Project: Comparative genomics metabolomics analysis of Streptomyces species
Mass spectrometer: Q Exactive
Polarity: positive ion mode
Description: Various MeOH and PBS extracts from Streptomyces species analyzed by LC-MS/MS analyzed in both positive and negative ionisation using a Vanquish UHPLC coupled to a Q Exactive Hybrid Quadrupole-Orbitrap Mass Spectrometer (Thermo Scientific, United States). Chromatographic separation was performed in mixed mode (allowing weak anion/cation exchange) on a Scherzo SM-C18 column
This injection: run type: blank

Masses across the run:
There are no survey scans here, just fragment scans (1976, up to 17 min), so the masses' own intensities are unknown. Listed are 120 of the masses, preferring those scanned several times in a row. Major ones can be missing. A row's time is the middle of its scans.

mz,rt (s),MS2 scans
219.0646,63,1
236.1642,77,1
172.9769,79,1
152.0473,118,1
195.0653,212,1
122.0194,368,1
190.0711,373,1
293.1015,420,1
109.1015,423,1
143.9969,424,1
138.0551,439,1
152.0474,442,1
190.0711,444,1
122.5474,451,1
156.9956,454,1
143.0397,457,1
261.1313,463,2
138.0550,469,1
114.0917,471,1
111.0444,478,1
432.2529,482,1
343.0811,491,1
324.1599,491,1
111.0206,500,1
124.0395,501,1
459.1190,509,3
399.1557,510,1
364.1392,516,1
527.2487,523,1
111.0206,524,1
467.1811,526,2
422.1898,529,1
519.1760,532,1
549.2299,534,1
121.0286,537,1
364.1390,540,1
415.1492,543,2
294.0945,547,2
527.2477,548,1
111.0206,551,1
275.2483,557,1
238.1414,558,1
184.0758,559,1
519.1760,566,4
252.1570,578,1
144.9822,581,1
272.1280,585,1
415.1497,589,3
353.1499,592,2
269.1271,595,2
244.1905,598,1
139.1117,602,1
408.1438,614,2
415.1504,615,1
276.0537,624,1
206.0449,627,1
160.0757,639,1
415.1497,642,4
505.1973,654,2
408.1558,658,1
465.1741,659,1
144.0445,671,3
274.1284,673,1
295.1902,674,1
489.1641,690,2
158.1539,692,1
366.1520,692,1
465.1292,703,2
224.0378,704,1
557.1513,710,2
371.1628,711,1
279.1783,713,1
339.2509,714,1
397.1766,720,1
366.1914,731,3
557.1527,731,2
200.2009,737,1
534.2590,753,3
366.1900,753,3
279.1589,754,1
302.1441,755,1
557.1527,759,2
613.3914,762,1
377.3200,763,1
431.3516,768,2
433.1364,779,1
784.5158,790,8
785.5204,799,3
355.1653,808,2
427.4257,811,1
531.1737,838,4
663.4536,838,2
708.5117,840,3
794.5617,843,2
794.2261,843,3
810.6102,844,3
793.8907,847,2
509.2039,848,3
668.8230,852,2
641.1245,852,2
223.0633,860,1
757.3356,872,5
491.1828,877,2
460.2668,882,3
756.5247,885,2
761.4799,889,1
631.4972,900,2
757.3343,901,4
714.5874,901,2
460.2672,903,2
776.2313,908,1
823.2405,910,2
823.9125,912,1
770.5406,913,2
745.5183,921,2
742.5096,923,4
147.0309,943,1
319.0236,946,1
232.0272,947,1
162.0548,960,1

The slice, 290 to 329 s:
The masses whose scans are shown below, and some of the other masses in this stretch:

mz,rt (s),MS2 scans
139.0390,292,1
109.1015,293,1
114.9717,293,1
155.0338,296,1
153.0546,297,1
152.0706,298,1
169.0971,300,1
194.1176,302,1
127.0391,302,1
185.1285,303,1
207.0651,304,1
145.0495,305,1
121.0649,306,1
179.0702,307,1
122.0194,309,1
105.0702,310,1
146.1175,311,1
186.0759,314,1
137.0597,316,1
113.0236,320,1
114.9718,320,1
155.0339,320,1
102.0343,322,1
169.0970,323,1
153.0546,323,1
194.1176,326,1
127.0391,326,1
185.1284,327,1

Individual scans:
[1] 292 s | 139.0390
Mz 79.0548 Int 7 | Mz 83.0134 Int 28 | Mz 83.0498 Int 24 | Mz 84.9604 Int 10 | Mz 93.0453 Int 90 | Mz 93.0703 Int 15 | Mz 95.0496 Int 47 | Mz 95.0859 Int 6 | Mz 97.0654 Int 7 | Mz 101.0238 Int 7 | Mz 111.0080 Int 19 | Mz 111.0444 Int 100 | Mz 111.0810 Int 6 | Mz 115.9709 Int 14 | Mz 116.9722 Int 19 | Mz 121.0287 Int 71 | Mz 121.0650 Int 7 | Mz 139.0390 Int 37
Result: Composition C7H7O3+; not identified further. Estimated probability 0.99.
Peak assignments: 83.0134 C4H3O2+ loss of C3H4O; 83.0498 C5H7O+ loss of C2O2; 95.0496 C6H7O+ loss of CO2; 101.0238 C4H5O3+ loss of C3H2; 111.0080 C5H3O3+ loss of C2H4; 111.0444 C6H7O2+ loss of CO; 121.0287 C7H5O2+ loss of H2O; 139.0390 C7H7O3+ precursor

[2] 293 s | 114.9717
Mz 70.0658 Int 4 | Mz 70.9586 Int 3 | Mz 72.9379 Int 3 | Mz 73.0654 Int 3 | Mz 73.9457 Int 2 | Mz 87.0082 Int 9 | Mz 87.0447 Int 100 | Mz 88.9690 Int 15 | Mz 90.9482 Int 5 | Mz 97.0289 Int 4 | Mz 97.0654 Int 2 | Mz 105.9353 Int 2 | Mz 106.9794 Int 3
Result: Reads as inorganic or metal-containing ion. Estimated probability 0.80.

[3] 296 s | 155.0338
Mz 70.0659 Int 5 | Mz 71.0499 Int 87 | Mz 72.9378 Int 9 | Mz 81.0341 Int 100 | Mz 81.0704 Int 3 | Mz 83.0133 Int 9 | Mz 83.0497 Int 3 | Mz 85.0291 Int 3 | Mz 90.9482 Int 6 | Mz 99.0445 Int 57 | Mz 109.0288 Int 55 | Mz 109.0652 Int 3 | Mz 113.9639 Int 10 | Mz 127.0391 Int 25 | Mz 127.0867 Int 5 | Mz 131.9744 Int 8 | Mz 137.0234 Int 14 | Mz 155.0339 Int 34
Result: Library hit: patulin; C7H6O4; [M+H]+; O=C1C=C2C(=CCOC2O)O1.
Peak assignments: 71.0499 C4H7O+ loss of C3O3; 81.0341 C5H5O+ loss of C2H2O3; 83.0133 C4H3O2+ loss of C3H4O2; 83.0497 C5H7O+ loss of C2O3; 85.0291 C4H5O2+ loss of C3H2O2; 99.0445 C5H7O2+ loss of C2O2; 109.0288 C6H5O2+ loss of CH2O2; 127.0391 C6H7O3+ loss of CO; 137.0234 C7H5O3+ loss of H2O; 155.0339 C7H7O4+ precursor

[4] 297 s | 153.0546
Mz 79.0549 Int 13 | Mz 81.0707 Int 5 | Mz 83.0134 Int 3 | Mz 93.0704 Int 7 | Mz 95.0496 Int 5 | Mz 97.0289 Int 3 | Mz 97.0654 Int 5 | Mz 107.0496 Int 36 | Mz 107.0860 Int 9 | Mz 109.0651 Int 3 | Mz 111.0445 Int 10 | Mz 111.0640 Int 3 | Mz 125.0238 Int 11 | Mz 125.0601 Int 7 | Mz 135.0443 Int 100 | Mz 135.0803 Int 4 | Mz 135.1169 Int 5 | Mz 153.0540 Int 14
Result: Composition C8H9O3+; not identified further. Estimated probability 1.00.
Peak assignments: 79.0549 C6H7+ loss of C2H2O3; 81.0707 C6H9+ loss of C2O3; 95.0496 C6H7O+ loss of C2H2O2; 97.0654 C6H9O+ loss of C2O2; 107.0496 C7H7O+ loss of CH2O2; 111.0445 C6H7O2+ loss of C2H2O; 125.0238 C6H5O3+ loss of C2H4; 125.0601 C7H9O2+ loss of CO; 135.0443 C8H7O2+ loss of H2O; 153.0540 C8H9O3+ precursor

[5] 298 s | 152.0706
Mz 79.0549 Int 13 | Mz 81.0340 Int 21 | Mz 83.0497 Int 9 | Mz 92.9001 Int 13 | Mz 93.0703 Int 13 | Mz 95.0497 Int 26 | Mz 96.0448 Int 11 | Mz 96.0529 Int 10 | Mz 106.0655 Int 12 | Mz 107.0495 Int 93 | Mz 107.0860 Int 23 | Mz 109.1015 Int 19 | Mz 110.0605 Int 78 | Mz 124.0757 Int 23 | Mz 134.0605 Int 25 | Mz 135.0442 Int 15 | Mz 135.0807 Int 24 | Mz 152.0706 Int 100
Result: Composition C8H10NO2+; not identified further. Estimated probability 1.00.
Peak assignments: 79.0549 C6H7+ loss of C2H3NO2; 81.0340 C5H5O+ loss of C3H5NO; 83.0497 C5H7O+ loss of C3H3NO; 93.0703 C7H9+ loss of CHNO2; 95.0497 C6H7O+ loss of C2H3NO; 96.0448 C5H6NO+ loss of C3H4O; 106.0655 C7H8N+ loss of CH2O2; 107.0495 C7H7O+ loss of CH3NO; 110.0605 C6H8NO+ loss of C2H2O; 124.0757 C7H10NO+ loss of CO; 134.0605 C8H8NO+ loss of H2O; 135.0442 C8H7O2+ loss of NH3; 152.0706 C8H10NO2+ precursor

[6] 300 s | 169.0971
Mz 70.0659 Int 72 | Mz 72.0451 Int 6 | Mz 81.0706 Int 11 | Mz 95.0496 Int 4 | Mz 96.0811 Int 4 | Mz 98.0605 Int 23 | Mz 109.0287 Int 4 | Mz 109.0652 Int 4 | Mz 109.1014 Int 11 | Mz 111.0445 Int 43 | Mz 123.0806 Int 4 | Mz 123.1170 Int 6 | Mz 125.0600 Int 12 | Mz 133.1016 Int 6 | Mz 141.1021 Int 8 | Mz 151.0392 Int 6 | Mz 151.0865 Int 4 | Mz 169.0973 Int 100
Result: Composition C8H13N2O2+; not identified further. Estimated probability 0.99.
Peak assignments: 70.0659 C4H8N+ loss of C4H5NO2; 72.0451 C3H6NO+ loss of C5H7NO; 81.0706 C6H9+ loss of C2H4N2O2; 95.0496 C6H7O+ loss of C2H6N2O; 96.0811 C6H10N+ loss of C2H3NO2; 98.0605 C5H8NO+ loss of C3H5NO; 109.0287 C6H5O2+ loss of C2H8N2; 109.0652 C7H9O+ loss of CH4N2O; 111.0445 C6H7O2+ loss of C2H6N2; 125.0600 C7H9O2+ loss of CH4N2; 141.1021 C7H13N2O+ loss of CO; 151.0865 C8H11N2O+ loss of H2O; 169.0973 C8H13N2O2+ precursor

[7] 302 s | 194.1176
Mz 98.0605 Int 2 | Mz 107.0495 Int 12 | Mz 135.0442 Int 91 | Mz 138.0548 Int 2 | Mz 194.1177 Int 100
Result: Composition C11H16NO2+; not identified further. Estimated probability 1.00.
Peak assignments: 107.0495 C7H7O+ loss of C4H9NO; 135.0442 C8H7O2+ loss of C3H9N; 194.1177 C11H16NO2+ precursor

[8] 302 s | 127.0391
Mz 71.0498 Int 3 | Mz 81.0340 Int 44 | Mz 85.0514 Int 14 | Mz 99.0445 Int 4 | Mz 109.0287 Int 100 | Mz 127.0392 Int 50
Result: Composition C6H7O3+; not identified further. Estimated probability 1.00.
Peak assignments: 81.0340 C5H5O+ loss of CH2O2; 99.0445 C5H7O2+ loss of CO; 109.0287 C6H5O2+ loss of H2O; 127.0392 C6H7O3+ precursor

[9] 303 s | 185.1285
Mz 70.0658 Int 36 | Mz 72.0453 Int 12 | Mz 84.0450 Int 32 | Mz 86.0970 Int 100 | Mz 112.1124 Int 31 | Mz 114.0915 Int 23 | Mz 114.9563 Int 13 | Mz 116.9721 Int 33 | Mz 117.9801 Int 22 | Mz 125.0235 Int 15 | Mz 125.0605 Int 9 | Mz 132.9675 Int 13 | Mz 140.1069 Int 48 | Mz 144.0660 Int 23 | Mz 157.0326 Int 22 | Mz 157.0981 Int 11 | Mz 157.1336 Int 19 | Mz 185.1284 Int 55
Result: Composition C9H17N2O2+; not identified further. Estimated probability 1.00.
Peak assignments: 70.0658 C4H8N+; 72.0453 C3H6NO+; 84.0450 C4H6NO+; 86.0970 C5H12N+ loss of C4H5NO2; 112.1124 C7H14N+ loss of C2H3NO2; 114.0915 C6H12NO+ loss of C3H5NO; 125.0605 C7H9O2+ loss of C2H8N2; 140.1069 C8H14NO+ loss of CH3NO; 157.0981 C7H13N2O2+ loss of C2H4; 157.1336 C8H17N2O+ loss of CO; 185.1284 C9H17N2O2+ precursor

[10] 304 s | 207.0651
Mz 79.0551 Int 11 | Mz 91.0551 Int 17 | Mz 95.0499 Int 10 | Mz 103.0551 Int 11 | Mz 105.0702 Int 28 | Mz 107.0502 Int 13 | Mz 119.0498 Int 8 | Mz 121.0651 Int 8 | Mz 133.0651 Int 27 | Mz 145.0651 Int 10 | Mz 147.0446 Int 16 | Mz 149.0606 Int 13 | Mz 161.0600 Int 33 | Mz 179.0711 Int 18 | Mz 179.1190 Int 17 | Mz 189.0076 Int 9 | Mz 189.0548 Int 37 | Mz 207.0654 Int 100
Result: Best ion formula, uncertain: C11H11O4+. The call may need more than this one scan. Estimated probability 0.69.
Peak assignments: 79.0551 C6H7+; 91.0551 C7H7+; 95.0499 C6H7O+; 103.0551 C8H7+; 105.0702 C8H9+; 107.0502 C7H7O+; 119.0498 C8H7O+ loss of C3H4O3; 121.0651 C8H9O+ loss of C3H2O3; 133.0651 C9H9O+ loss of C2H2O3; 145.0651 C10H9O+ loss of CH2O3; 147.0446 C9H7O2+ loss of C2H4O2; 149.0606 C9H9O2+ loss of C2H2O2; 161.0600 C10H9O2+ loss of CH2O2; 179.0711 C10H11O3+ loss of CO; 189.0548 C11H9O3+ loss of H2O; 207.0654 C11H11O4+ precursor

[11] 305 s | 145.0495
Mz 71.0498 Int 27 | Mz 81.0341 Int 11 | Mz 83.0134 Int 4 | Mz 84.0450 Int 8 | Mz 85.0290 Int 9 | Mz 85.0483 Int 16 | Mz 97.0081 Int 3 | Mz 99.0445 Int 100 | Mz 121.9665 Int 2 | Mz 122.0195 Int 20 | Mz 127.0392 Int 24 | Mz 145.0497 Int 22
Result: Composition C6H9O4+; not identified further. Estimated probability 1.00.
Peak assignments: 71.0498 C4H7O+ loss of C2H2O3; 81.0341 C5H5O+ loss of CH2O2 + H2O; 83.0134 C4H3O2+ loss of C2H6O2; 85.0290 C4H5O2+ loss of C2H4O2; 99.0445 C5H7O2+ loss of CH2O2; 127.0392 C6H7O3+ loss of H2O; 145.0497 C6H9O4+ precursor

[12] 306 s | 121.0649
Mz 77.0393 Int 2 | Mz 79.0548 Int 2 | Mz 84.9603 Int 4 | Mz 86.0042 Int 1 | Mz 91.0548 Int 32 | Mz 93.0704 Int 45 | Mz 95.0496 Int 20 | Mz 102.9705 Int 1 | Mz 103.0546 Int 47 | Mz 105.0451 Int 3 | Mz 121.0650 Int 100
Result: Composition C8H9O+; not identified further. Estimated probability 1.00.
Peak assignments: 91.0548 C7H7+ loss of CH2O; 93.0704 C7H9+ loss of CO; 95.0496 C6H7O+ loss of C2H2; 103.0546 C8H7+ loss of H2O; 121.0650 C8H9O+ precursor

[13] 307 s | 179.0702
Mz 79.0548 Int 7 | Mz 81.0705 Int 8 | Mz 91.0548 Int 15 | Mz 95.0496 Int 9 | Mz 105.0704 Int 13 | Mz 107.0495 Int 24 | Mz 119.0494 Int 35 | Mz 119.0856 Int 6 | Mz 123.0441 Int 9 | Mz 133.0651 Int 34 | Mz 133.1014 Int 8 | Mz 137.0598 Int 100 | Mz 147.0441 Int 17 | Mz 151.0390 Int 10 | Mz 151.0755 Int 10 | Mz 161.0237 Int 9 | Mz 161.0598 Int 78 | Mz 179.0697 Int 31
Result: Composition C10H11O3+; not identified further. Estimated probability 1.00.
Peak assignments: 79.0548 C6H7+; 81.0705 C6H9+ loss of C4H2O3; 91.0548 C7H7+ loss of C3H4O3; 95.0496 C6H7O+ loss of C4H4O2; 105.0704 C8H9+ loss of C2H2O3; 107.0495 C7H7O+ loss of C3H4O2; 119.0494 C8H7O+ loss of C2H4O2; 123.0441 C7H7O2+ loss of C3H4O; 133.0651 C9H9O+ loss of CH2O2; 137.0598 C8H9O2+ loss of C2H2O; 147.0441 C9H7O2+ loss of CH4O; 151.0390 C8H7O3+ loss of C2H4; 151.0755 C9H11O2+ loss of CO; 161.0598 C10H9O2+ loss of H2O; 179.0697 C10H11O3+ precursor

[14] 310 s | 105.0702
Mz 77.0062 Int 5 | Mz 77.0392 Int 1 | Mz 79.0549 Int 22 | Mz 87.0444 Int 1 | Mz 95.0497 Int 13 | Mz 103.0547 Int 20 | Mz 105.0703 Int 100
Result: Composition C8H9+; not identified further.

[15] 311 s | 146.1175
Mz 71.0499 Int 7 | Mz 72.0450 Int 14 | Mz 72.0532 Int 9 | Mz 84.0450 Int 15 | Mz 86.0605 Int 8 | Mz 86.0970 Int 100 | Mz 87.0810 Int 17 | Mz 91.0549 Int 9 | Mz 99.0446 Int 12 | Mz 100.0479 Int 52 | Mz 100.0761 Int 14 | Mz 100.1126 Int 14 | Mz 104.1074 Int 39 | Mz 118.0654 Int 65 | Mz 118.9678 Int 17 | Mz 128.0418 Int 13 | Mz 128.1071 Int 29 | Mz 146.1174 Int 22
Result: Composition C7H16NO2+; not identified further. Estimated probability 0.99.
Peak assignments: 71.0499 C4H7O+ loss of C3H9NO; 72.0450 C3H6NO+ loss of C4H10O; 84.0450 C4H6NO+; 86.0605 C4H8NO+ loss of C3H8O; 86.0970 C5H12N+ loss of C2H4O2; 87.0810 C5H11O+ loss of C2H5NO; 100.0761 C5H10NO+ loss of C2H6O; 100.1126 C6H14N+ loss of CH2O2; 104.1074 C5H14NO+ loss of C2H2O; 128.1071 C7H14NO+ loss of H2O; 146.1174 C7H16NO2+ precursor

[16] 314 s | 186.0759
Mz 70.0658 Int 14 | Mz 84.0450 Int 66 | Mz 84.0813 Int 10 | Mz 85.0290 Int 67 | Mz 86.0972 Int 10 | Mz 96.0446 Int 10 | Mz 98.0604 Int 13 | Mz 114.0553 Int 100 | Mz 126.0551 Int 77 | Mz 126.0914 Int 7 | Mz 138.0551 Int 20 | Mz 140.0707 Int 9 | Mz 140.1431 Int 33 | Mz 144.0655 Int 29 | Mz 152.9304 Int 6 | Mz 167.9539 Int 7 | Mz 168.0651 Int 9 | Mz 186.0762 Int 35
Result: Composition C8H12NO4+; not identified further. Estimated probability 0.99.
Peak assignments: 70.0658 C4H8N+; 84.0450 C4H6NO+; 84.0813 C5H10N+; 85.0290 C4H5O2+; 86.0972 C5H12N+ loss of C3O4; 96.0446 C5H6NO+ loss of C3H6O3; 98.0604 C5H8NO+ loss of C3H4O3; 114.0553 C5H8NO2+ loss of C3H4O2; 126.0551 C6H8NO2+ loss of C2H4O2; 138.0551 C7H8NO2+ loss of CH4O2; 140.0707 C7H10NO2+ loss of CH2O2; 144.0655 C6H10NO3+ loss of C2H2O; 168.0651 C8H10NO3+ loss of H2O; 186.0762 C8H12NO4+ precursor

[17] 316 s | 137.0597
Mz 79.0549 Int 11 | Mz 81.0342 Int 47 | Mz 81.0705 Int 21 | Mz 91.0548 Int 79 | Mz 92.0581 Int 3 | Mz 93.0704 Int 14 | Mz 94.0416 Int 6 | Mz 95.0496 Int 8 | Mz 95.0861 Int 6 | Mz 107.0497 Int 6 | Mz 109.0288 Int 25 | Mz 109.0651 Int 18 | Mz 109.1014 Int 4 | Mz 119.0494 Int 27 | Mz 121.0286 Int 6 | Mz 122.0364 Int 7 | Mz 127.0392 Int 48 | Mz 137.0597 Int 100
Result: Composition C8H9O2+; not identified further. Estimated probability 1.00.
Peak assignments: 79.0549 C6H7+ loss of C2H2O2; 81.0342 C5H5O+ loss of C3H4O; 81.0705 C6H9+ loss of C2O2; 91.0548 C7H7+ loss of CH2O2; 93.0704 C7H9+ loss of CO2; 95.0496 C6H7O+ loss of C2H2O; 107.0497 C7H7O+ loss of CH2O; 109.0288 C6H5O2+ loss of C2H4; 109.0651 C7H9O+ loss of CO; 119.0494 C8H7O+ loss of H2O; 121.0286 C7H5O2+ loss of CH4; 137.0597 C8H9O2+ precursor

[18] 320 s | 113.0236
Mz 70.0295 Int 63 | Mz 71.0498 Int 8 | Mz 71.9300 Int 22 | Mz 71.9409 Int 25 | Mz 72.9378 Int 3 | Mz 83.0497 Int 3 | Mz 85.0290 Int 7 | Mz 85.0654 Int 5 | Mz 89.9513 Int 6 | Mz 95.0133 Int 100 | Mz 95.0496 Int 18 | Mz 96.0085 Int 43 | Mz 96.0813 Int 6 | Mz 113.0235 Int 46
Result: [M+H]+ of C5H4O3; probably 2-Furoic acid, O=C(O)c1ccco1 or a near isomer.

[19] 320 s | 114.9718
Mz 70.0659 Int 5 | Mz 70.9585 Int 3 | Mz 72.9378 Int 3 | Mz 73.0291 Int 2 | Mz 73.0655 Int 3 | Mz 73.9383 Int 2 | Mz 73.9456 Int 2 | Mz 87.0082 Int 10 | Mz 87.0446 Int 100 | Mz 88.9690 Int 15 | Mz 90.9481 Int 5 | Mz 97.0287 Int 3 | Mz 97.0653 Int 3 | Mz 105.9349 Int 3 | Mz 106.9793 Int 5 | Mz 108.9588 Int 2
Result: Reads as inorganic or metal-containing ion. Estimated probability 0.80.

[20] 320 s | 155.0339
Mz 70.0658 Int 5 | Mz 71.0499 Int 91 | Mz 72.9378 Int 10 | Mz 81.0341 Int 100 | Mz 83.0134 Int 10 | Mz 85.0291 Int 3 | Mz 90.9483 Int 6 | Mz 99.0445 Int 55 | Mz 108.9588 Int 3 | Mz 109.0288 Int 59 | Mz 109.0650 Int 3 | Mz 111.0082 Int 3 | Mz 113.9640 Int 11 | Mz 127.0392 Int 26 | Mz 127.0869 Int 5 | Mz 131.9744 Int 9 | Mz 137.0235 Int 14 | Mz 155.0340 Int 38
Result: Level 2: patulin | C7H6O4 | [M+H]+ | O=C1C=C2C(=CCOC2O)O1.
Peak assignments: 71.0499 C4H7O+ loss of C3O3; 81.0341 C5H5O+ loss of C2H2O3; 83.0134 C4H3O2+ loss of C3H4O2; 85.0291 C4H5O2+ loss of C3H2O2; 99.0445 C5H7O2+ loss of C2O2; 109.0288 C6H5O2+ loss of CH2O2; 111.0082 C5H3O3+ loss of C2H4O; 127.0392 C6H7O3+ loss of CO; 137.0235 C7H5O3+ loss of H2O; 155.0340 C7H7O4+ precursor

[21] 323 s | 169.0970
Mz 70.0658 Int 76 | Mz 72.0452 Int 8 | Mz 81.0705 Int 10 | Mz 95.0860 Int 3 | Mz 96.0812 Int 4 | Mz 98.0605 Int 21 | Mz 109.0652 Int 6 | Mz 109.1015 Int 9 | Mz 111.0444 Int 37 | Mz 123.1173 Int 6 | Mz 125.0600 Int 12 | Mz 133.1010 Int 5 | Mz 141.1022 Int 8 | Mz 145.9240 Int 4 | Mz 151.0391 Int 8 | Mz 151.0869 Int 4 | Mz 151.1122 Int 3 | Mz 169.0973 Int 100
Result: Composition C8H13N2O2+; not identified further. Estimated probability 0.99.
Peak assignments: 70.0658 C4H8N+ loss of C4H5NO2; 72.0452 C3H6NO+ loss of C5H7NO; 81.0705 C6H9+ loss of C2H4N2O2; 95.0860 C7H11+ loss of CH2N2O2; 96.0812 C6H10N+ loss of C2H3NO2; 98.0605 C5H8NO+ loss of C3H5NO; 109.0652 C7H9O+ loss of CH4N2O; 111.0444 C6H7O2+ loss of C2H6N2; 125.0600 C7H9O2+ loss of CH4N2; 141.1022 C7H13N2O+ loss of CO; 151.0869 C8H11N2O+ loss of H2O; 169.0973 C8H13N2O2+ precursor

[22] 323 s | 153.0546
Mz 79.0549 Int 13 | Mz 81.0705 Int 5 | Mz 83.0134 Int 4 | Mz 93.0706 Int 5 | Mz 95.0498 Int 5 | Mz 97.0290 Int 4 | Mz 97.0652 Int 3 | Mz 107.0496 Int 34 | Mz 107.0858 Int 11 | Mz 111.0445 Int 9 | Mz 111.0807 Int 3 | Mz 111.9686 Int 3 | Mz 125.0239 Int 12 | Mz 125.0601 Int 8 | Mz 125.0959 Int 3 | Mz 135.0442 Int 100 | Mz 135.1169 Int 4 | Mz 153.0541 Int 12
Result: Composition C8H9O3+; not identified further. Estimated probability 1.00.
Peak assignments: 79.0549 C6H7+ loss of C2H2O3; 81.0705 C6H9+ loss of C2O3; 83.0134 C4H3O2+ loss of C4H6O; 95.0498 C6H7O+ loss of C2H2O2; 107.0496 C7H7O+ loss of CH2O2; 111.0445 C6H7O2+ loss of C2H2O; 125.0239 C6H5O3+ loss of C2H4; 125.0601 C7H9O2+ loss of CO; 135.0442 C8H7O2+ loss of H2O; 153.0541 C8H9O3+ precursor

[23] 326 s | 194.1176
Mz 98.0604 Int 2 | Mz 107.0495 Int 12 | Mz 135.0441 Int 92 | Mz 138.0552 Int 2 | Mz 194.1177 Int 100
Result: Composition C11H16NO2+; not identified further. Estimated probability 1.00.
Peak assignments: 107.0495 C7H7O+ loss of C4H9NO; 135.0441 C8H7O2+ loss of C3H9N; 194.1177 C11H16NO2+ precursor

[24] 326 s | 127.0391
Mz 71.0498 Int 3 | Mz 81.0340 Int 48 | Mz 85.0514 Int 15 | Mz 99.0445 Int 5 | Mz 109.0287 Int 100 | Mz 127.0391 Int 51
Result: Composition C6H7O3+; not identified further. Estimated probability 1.00.
Peak assignments: 81.0340 C5H5O+ loss of CH2O2; 99.0445 C5H7O2+ loss of CO; 109.0287 C6H5O2+ loss of H2O; 127.0391 C6H7O3+ precursor

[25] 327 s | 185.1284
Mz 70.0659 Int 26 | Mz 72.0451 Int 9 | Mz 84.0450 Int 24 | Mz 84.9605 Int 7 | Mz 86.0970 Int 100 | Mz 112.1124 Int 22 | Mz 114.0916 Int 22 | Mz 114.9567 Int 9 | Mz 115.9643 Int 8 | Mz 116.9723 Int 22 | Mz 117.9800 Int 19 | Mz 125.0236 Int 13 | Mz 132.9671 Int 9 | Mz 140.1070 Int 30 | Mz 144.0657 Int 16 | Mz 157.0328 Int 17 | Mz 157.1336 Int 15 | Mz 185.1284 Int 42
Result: Composition C9H17N2O2+; not identified further. Estimated probability 1.00.
Peak assignments: 70.0659 C4H8N+; 72.0451 C3H6NO+; 84.0450 C4H6NO+; 86.0970 C5H12N+ loss of C4H5NO2; 112.1124 C7H14N+ loss of C2H3NO2; 114.0916 C6H12NO+ loss of C3H5NO; 140.1070 C8H14NO+ loss of CH3NO; 157.1336 C8H17N2O+ loss of CO; 185.1284 C9H17N2O2+ precursor

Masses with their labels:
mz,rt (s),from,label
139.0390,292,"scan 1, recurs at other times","C7H7O3+ (perhaps background, or a peak's tail)"
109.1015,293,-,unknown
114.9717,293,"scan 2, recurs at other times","probably an inorganic or metal-containing ion (perhaps background, or a peak's tail)"
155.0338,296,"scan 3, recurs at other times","putatively patulin, C7H6O4 [M+H]+ (perhaps background, or a peak's tail)"
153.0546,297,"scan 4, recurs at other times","C8H9O3+ (perhaps background, or a peak's tail)"
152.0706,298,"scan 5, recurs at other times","C8H10NO2+ (perhaps background, or a peak's tail)"
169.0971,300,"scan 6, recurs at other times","C8H13N2O2+ (perhaps background, or a peak's tail)"
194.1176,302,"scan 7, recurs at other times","C11H16NO2+ (perhaps background, or a peak's tail)"
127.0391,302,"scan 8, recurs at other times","C6H7O3+ (perhaps background, or a peak's tail)"
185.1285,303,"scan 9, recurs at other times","C9H17N2O2+ (perhaps background, or a peak's tail)"
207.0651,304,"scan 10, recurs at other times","tentatively C11H11O4+ (perhaps background, or a peak's tail)"
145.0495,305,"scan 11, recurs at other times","C6H9O4+ (perhaps background, or a peak's tail)"
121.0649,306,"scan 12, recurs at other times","C8H9O+ (perhaps background, or a peak's tail)"
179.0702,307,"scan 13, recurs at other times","C10H11O3+ (perhaps background, or a peak's tail)"
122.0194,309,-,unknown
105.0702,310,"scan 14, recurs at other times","probably C8H9+ (perhaps background, or a peak's tail)"
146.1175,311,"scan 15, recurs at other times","C7H16NO2+ (perhaps background, or a peak's tail)"
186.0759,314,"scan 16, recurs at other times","C8H12NO4+ (perhaps background, or a peak's tail)"
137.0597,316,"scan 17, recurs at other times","C8H9O2+ (perhaps background, or a peak's tail)"
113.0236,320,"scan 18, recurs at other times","likely 2-Furoic acid or an isomer, C5H4O3 [M+H]+ (perhaps background, or a peak's tail)"
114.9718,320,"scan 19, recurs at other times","probably an inorganic or metal-containing ion (perhaps background, or a peak's tail)"
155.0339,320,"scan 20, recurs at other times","putatively patulin, C7H6O4 [M+H]+ (perhaps background, or a peak's tail)"
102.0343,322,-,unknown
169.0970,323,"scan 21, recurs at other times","C8H13N2O2+ (perhaps background, or a peak's tail)"
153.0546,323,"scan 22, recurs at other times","C8H9O3+ (perhaps background, or a peak's tail)"
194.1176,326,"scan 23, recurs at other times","C11H16NO2+ (perhaps background, or a peak's tail)"
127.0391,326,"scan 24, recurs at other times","C6H7O3+ (perhaps background, or a peak's tail)"
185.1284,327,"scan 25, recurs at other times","C9H17N2O2+ (perhaps background, or a peak's tail)"